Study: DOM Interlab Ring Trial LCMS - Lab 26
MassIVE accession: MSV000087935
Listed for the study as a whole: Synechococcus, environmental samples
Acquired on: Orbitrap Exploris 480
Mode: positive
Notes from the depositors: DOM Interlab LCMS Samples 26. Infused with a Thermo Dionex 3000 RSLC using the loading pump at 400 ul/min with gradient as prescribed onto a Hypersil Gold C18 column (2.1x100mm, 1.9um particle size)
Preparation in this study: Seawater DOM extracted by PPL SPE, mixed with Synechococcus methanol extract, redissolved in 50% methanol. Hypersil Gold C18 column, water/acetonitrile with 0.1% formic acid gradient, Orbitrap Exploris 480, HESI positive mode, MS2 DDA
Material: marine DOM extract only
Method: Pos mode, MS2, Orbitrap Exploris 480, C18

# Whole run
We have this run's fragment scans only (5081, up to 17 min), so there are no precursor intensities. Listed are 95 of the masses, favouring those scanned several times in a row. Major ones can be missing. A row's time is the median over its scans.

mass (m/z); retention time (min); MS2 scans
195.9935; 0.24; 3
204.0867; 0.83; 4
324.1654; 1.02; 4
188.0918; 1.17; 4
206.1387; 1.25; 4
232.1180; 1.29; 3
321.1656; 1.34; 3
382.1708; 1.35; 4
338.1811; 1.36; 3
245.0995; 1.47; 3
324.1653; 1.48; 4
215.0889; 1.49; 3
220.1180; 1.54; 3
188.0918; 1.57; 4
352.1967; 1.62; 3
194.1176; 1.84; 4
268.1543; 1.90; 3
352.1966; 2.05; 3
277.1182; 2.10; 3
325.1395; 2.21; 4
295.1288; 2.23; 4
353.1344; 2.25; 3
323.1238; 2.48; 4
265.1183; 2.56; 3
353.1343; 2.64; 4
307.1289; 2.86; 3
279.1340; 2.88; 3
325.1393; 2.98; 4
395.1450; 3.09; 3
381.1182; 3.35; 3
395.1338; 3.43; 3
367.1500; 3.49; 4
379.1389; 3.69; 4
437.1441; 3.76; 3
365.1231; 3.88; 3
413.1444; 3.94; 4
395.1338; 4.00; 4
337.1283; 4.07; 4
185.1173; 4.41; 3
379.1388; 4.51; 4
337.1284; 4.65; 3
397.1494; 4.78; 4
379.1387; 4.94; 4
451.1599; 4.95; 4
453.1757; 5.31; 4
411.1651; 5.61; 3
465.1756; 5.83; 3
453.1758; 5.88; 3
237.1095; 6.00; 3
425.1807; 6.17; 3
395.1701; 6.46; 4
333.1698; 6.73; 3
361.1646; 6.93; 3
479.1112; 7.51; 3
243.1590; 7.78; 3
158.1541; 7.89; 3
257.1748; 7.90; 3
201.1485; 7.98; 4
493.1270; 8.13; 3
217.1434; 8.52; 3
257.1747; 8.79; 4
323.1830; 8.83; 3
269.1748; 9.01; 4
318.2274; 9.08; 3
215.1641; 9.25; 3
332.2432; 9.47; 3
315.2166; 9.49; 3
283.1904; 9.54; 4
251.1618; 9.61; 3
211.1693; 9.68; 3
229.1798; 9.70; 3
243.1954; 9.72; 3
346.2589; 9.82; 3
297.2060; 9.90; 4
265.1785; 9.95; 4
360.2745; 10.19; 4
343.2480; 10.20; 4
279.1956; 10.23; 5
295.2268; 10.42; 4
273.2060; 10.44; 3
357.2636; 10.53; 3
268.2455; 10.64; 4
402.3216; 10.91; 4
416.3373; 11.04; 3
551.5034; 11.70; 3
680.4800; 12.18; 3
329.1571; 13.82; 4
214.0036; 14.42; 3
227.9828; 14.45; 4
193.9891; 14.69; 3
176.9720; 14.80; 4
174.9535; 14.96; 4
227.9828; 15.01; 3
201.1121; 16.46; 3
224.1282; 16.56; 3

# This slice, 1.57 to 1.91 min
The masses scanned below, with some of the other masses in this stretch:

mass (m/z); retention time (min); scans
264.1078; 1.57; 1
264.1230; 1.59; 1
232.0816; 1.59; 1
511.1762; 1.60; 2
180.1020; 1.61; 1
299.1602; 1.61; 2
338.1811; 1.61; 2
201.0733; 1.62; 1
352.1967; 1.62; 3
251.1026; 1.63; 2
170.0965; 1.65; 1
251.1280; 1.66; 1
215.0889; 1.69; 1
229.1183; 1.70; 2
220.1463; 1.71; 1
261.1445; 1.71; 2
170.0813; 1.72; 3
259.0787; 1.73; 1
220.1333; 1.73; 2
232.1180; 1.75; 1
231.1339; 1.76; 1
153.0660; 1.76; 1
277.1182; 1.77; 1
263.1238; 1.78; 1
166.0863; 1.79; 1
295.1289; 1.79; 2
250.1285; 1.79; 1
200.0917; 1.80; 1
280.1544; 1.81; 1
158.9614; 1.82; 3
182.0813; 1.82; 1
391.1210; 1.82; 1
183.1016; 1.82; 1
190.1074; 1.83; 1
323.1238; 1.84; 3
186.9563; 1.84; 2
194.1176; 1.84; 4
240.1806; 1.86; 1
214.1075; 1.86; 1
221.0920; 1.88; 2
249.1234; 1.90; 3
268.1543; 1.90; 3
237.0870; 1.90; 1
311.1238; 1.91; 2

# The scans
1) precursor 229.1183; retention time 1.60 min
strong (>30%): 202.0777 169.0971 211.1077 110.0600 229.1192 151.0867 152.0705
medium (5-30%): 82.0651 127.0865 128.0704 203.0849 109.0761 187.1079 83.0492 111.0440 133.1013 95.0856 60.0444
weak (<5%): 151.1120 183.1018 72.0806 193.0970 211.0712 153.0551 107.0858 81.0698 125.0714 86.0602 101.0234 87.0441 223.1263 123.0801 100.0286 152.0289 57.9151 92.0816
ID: Composition C10H17N2O4+; not identified further. Estimated probability 1.00.
Annotated peaks:
229.1192 = C10H17N2O4+ precursor
211.1077 = C10H15N2O3+
193.0970 = C10H13N2O2+
187.1079 = C8H15N2O3+
169.0971 = C8H13N2O2+
153.0551 = C8H9O3+
152.0705 = C8H10NO2+
151.0867 = C8H11N2O+
128.0704 = C6H10NO2+
127.0865 = C6H11N2O+
111.0440 = C6H7O2+
110.0600 = C6H8NO+
109.0761 = C6H9N2+
107.0858 = C8H11+
95.0856 = C7H11+
83.0492 = C5H7O+
82.0651 = C5H8N+
81.0698 = C6H9+
72.0806 = C4H10N+
60.0444 = C2H6NO+
Possible structures for C10H18N2O5 [M+H-H2O]+ (probability):
0.05 CC(=O)NC1C(O)OC(C)C(O)C1NC(C)=O
0.05 2,4-diacetamido-2,4,6-trideoxy-altrose, CC(=O)NC1C(C)OC(O)C(NC(C)=O)C1O
0.90 none of these

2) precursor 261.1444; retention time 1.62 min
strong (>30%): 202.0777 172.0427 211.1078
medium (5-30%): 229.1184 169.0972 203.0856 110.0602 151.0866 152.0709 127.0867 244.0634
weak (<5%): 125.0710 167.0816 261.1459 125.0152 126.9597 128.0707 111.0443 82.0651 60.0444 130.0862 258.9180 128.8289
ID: Composition C11H21N2O5+; not identified further. Another ion of the same compound would help confirm this.

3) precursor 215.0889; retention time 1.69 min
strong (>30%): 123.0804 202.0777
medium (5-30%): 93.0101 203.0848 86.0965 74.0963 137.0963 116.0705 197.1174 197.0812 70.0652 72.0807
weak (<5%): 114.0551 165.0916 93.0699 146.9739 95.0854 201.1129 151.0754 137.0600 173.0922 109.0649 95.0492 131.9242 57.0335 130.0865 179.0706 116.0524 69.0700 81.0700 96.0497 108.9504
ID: Fragments with one fitting formula: 72.0807 C4H10N+, 70.0652 C4H8N+.

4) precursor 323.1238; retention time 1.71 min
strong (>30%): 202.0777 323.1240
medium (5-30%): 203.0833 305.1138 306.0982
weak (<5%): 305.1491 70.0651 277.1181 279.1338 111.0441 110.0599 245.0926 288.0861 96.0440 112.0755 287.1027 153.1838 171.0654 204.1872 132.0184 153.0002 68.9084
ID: Ion formula probably C15H19N2O6+. This spectrum alone may not be enough to confirm it.

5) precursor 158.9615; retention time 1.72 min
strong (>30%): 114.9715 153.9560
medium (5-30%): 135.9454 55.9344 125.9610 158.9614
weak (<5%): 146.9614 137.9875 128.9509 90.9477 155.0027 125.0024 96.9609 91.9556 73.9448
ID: Likely salt cluster ion. Estimated probability 0.80.

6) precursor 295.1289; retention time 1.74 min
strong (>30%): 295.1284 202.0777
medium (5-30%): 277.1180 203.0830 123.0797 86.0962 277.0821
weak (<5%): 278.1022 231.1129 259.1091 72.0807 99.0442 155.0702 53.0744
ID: Ion formula probably C14H19N2O5+. This spectrum alone may not be enough to confirm it.

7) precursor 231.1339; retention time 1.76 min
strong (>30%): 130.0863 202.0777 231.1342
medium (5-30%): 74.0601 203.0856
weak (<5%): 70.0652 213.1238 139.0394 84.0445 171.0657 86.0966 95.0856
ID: Likely formula C10H18N2O4 ([M+H]+, ion C10H19N2O4+). Estimated probability 0.96.
Annotated peaks:
231.1342 = C10H19N2O4+ precursor
213.1238 = C10H17N2O3+
130.0863 = C6H12NO2+
74.0601 = C3H8NO+
70.0652 = C4H8N+
Possible structures for C10H18N2O4 [M+H]+ (probability):
0.08 COC(=O)C1CCCN1C(=O)C(N)C(C)O (in silico)
0.04 CC(O)C(N)C(=O)N1CCCCC1C(=O)O
0.88 none of these

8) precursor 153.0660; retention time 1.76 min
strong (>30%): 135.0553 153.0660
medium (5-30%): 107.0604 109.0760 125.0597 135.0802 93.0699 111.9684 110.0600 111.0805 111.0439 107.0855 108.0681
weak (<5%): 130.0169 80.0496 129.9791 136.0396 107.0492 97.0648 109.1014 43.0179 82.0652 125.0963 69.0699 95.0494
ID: Composition C7H9N2O2+; not identified further. Estimated probability 1.00.
Annotated peaks:
153.0660 = C7H9N2O2+ precursor
135.0553 = C7H7N2O+
111.0439 = C6H7O2+
110.0600 = C6H8NO+
109.0760 = C6H9N2+
107.0604 = C6H7N2+
80.0496 = C5H6N+

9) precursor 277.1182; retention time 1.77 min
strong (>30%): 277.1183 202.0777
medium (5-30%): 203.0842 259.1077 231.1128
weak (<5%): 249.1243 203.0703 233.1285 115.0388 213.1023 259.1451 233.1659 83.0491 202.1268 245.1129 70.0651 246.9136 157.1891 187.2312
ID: Ion formula probably C14H17N2O4+.

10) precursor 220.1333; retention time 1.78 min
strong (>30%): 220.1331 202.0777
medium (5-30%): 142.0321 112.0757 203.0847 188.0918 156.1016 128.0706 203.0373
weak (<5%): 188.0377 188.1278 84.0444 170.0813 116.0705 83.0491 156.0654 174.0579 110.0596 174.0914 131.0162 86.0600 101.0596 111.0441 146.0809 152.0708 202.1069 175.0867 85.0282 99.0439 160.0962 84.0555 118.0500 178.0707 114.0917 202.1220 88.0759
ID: Ion formula probably C13H18NO2+.

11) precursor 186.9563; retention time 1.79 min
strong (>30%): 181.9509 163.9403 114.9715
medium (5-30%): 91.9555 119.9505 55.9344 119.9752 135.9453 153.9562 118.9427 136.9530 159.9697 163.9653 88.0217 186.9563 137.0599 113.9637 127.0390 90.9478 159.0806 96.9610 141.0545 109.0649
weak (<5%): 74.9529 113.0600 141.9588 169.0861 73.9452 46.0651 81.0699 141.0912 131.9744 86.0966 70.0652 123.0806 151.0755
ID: Likely inorganic or metal-containing ion. Estimated probability 0.80.

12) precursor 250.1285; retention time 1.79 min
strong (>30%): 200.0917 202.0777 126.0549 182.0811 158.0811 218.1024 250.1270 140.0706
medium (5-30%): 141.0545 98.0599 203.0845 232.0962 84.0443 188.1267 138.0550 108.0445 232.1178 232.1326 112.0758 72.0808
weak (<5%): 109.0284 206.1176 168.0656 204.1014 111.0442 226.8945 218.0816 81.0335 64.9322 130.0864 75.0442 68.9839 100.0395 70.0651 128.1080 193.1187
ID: Likely formula C10H19NO6 ([M+H]+, ion C10H20NO6+). Estimated probability 0.97.
Annotated peaks:
250.1270 = C10H20NO6+ precursor
232.1178 = C10H18NO5+
218.1024 = C9H16NO5+
200.0917 = C9H14NO4+
182.0811 = C9H12NO3+
158.0811 = C7H12NO3+
141.0545 = C7H9O3+
140.0706 = C7H10NO2+
138.0550 = C7H8NO2+
126.0549 = C6H8NO2+
112.0758 = C6H10NO+
109.0284 = C6H5O2+
108.0445 = C6H6NO+
98.0599 = C5H8NO+
84.0443 = C4H6NO+
72.0808 = C4H10N+
Possible structures for C10H19NO6 [M+H]+ (probability):
0.08 COCC1OC(OC)C(NC(C)=O)C(O)C1O
0.07 COC1OC(CO)C(OC)C(O)C1NC(C)=O
0.85 none of these

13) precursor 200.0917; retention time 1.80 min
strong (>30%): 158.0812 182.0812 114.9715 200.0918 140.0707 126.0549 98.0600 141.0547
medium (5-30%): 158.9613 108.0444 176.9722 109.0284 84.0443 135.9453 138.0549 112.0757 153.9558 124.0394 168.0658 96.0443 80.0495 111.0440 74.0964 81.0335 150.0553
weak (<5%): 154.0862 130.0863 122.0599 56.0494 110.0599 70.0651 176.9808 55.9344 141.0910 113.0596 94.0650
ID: Composition C9H14NO4+; not identified further. Estimated probability 1.00.
Annotated peaks:
200.0918 = C9H14NO4+ precursor
182.0812 = C9H12NO3+
168.0658 = C8H10NO3+
158.0812 = C7H12NO3+
154.0862 = C8H12NO2+
150.0553 = C8H8NO2+
141.0547 = C7H9O3+
140.0707 = C7H10NO2+
138.0549 = C7H8NO2+
130.0863 = C6H12NO2+
126.0549 = C6H8NO2+
124.0394 = C6H6NO2+
122.0599 = C7H8NO+
112.0757 = C6H10NO+
111.0440 = C6H7O2+
109.0284 = C6H5O2+
108.0444 = C6H6NO+
98.0600 = C5H8NO+
96.0443 = C5H6NO+
84.0443 = C4H6NO+
81.0335 = C5H5O+
80.0495 = C5H6N+

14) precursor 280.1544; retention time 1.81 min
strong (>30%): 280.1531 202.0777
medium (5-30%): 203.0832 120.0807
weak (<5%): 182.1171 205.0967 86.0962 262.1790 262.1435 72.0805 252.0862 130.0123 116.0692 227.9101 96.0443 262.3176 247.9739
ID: Ion formula probably C15H22NO4+. This spectrum alone may not be enough to confirm it.

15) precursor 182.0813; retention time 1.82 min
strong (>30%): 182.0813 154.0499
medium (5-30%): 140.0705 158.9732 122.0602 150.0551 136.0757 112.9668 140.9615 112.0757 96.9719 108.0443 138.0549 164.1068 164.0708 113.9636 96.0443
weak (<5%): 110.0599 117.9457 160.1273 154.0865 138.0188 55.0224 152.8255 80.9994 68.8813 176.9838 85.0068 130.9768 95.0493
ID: Likely formula C9H11NO3 ([M+H]+, ion C9H12NO3+). Estimated probability 0.90.
Annotated peaks:
182.0813 = C9H12NO3+ precursor
164.0708 = C9H10NO2+
154.0865 = C8H12NO2+
154.0499 = C7H8NO3+
150.0551 = C8H8NO2+
140.0705 = C7H10NO2+
138.0549 = C7H8NO2+
138.0188 = C6H4NO3+
136.0757 = C8H10NO+
122.0602 = C7H8NO+
112.0757 = C6H10NO+
110.0599 = C6H8NO+
108.0443 = C6H6NO+
96.0443 = C5H6NO+
95.0493 = C6H7O+

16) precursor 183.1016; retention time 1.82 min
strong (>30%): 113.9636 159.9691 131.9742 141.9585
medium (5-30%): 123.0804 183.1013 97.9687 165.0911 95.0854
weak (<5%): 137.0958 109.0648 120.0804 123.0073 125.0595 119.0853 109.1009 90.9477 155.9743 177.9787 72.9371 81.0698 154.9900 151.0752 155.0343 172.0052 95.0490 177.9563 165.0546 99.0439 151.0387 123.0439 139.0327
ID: Likely inorganic or metal-containing ion. A better scan would help confirm this. Estimated probability 0.78.

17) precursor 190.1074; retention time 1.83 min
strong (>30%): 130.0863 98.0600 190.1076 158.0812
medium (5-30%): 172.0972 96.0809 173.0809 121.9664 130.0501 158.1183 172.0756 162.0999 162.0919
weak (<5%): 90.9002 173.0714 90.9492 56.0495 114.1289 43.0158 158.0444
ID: Composition C8H16NO4+; not identified further. Estimated probability 0.99.
Annotated peaks:
190.1076 = C8H16NO4+ precursor
173.0809 = C8H13O4+
172.0972 = C8H14NO3+
158.0812 = C7H12NO3+
130.0863 = C6H12NO2+
130.0501 = C5H8NO3+
98.0600 = C5H8NO+
96.0809 = C6H10N+

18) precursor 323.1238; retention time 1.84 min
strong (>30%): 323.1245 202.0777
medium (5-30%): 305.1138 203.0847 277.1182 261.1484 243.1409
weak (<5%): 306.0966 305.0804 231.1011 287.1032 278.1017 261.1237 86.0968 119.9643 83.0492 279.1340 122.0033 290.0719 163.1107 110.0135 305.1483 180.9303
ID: Ion formula probably C15H19N2O6+. This spectrum alone may not be enough to confirm it.

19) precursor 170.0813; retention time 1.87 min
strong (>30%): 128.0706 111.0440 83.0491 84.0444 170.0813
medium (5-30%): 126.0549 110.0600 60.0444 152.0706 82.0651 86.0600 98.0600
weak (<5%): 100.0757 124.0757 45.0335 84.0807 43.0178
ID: Level 3: related to the [M+H]+ ion of 2-Acetamidophenol, CC(=O)Nc1ccccc1O, with +H2O (+18.0106 Da). That gives C8H12NO3+. The link is tentative.
Annotated peaks:
170.0813 = C8H12NO3+ precursor
152.0706 = C8H10NO2+
128.0706 = C6H10NO2+
111.0440 = C6H7O2+
110.0600 = C6H8NO+
100.0757 = C5H10NO+
98.0600 = C5H8NO+
83.0491 = C5H7O+
82.0651 = C5H8N+

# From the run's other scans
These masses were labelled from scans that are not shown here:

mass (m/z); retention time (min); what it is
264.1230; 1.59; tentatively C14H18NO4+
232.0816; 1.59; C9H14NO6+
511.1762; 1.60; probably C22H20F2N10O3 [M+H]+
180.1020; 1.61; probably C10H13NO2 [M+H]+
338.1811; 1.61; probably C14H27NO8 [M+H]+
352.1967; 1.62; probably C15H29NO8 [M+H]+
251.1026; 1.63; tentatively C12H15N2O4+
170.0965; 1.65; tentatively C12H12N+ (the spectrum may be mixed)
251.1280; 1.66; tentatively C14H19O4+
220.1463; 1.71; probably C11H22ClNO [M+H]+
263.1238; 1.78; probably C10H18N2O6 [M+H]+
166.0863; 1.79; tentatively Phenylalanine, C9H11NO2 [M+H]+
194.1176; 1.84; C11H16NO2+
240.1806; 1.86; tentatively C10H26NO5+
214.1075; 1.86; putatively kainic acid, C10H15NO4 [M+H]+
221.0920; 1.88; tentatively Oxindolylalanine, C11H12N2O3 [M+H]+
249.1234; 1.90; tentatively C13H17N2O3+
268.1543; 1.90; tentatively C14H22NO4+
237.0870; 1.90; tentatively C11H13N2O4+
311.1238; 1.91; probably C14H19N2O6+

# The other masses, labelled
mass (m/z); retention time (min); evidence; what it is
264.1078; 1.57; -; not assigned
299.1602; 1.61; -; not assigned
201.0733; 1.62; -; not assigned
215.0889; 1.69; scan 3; not assigned
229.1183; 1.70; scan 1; C10H17N2O4+
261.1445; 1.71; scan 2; probably C11H21N2O5+
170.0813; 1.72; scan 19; C8H12NO3+
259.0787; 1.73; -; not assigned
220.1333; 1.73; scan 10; tentatively C13H18NO2+
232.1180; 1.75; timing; probably [M+H-H2O]+ of the molecule that gives 250.1285 (C10H19NO6)
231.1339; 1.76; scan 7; probably C10H18N2O4 [M+H]+
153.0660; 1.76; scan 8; C7H9N2O2+
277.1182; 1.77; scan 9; tentatively C14H17N2O4+
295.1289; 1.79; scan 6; tentatively C14H19N2O5+
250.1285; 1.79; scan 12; probably C10H19NO6 [M+H]+
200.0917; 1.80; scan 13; C9H14NO4+
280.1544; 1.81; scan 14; tentatively C15H22NO4+
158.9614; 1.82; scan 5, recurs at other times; probably a salt cluster ion (perhaps background, or a peak's tail)
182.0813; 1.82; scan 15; probably C9H11NO3 [M+H]+
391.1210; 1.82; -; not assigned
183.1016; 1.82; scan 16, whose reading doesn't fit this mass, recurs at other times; not assigned (perhaps background, or a peak's tail)
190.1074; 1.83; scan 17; C8H16NO4+
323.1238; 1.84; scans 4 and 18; tentatively C15H19N2O6+
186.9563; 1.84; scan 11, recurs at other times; probably an inorganic or metal-containing ion (perhaps background, or a peak's tail)

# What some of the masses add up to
- At 1.79 min, 2 masses probably come from one molecule, C10H19NO6: 250.1285 [M+H]+ and 232.1180 [M+H-H2O]+.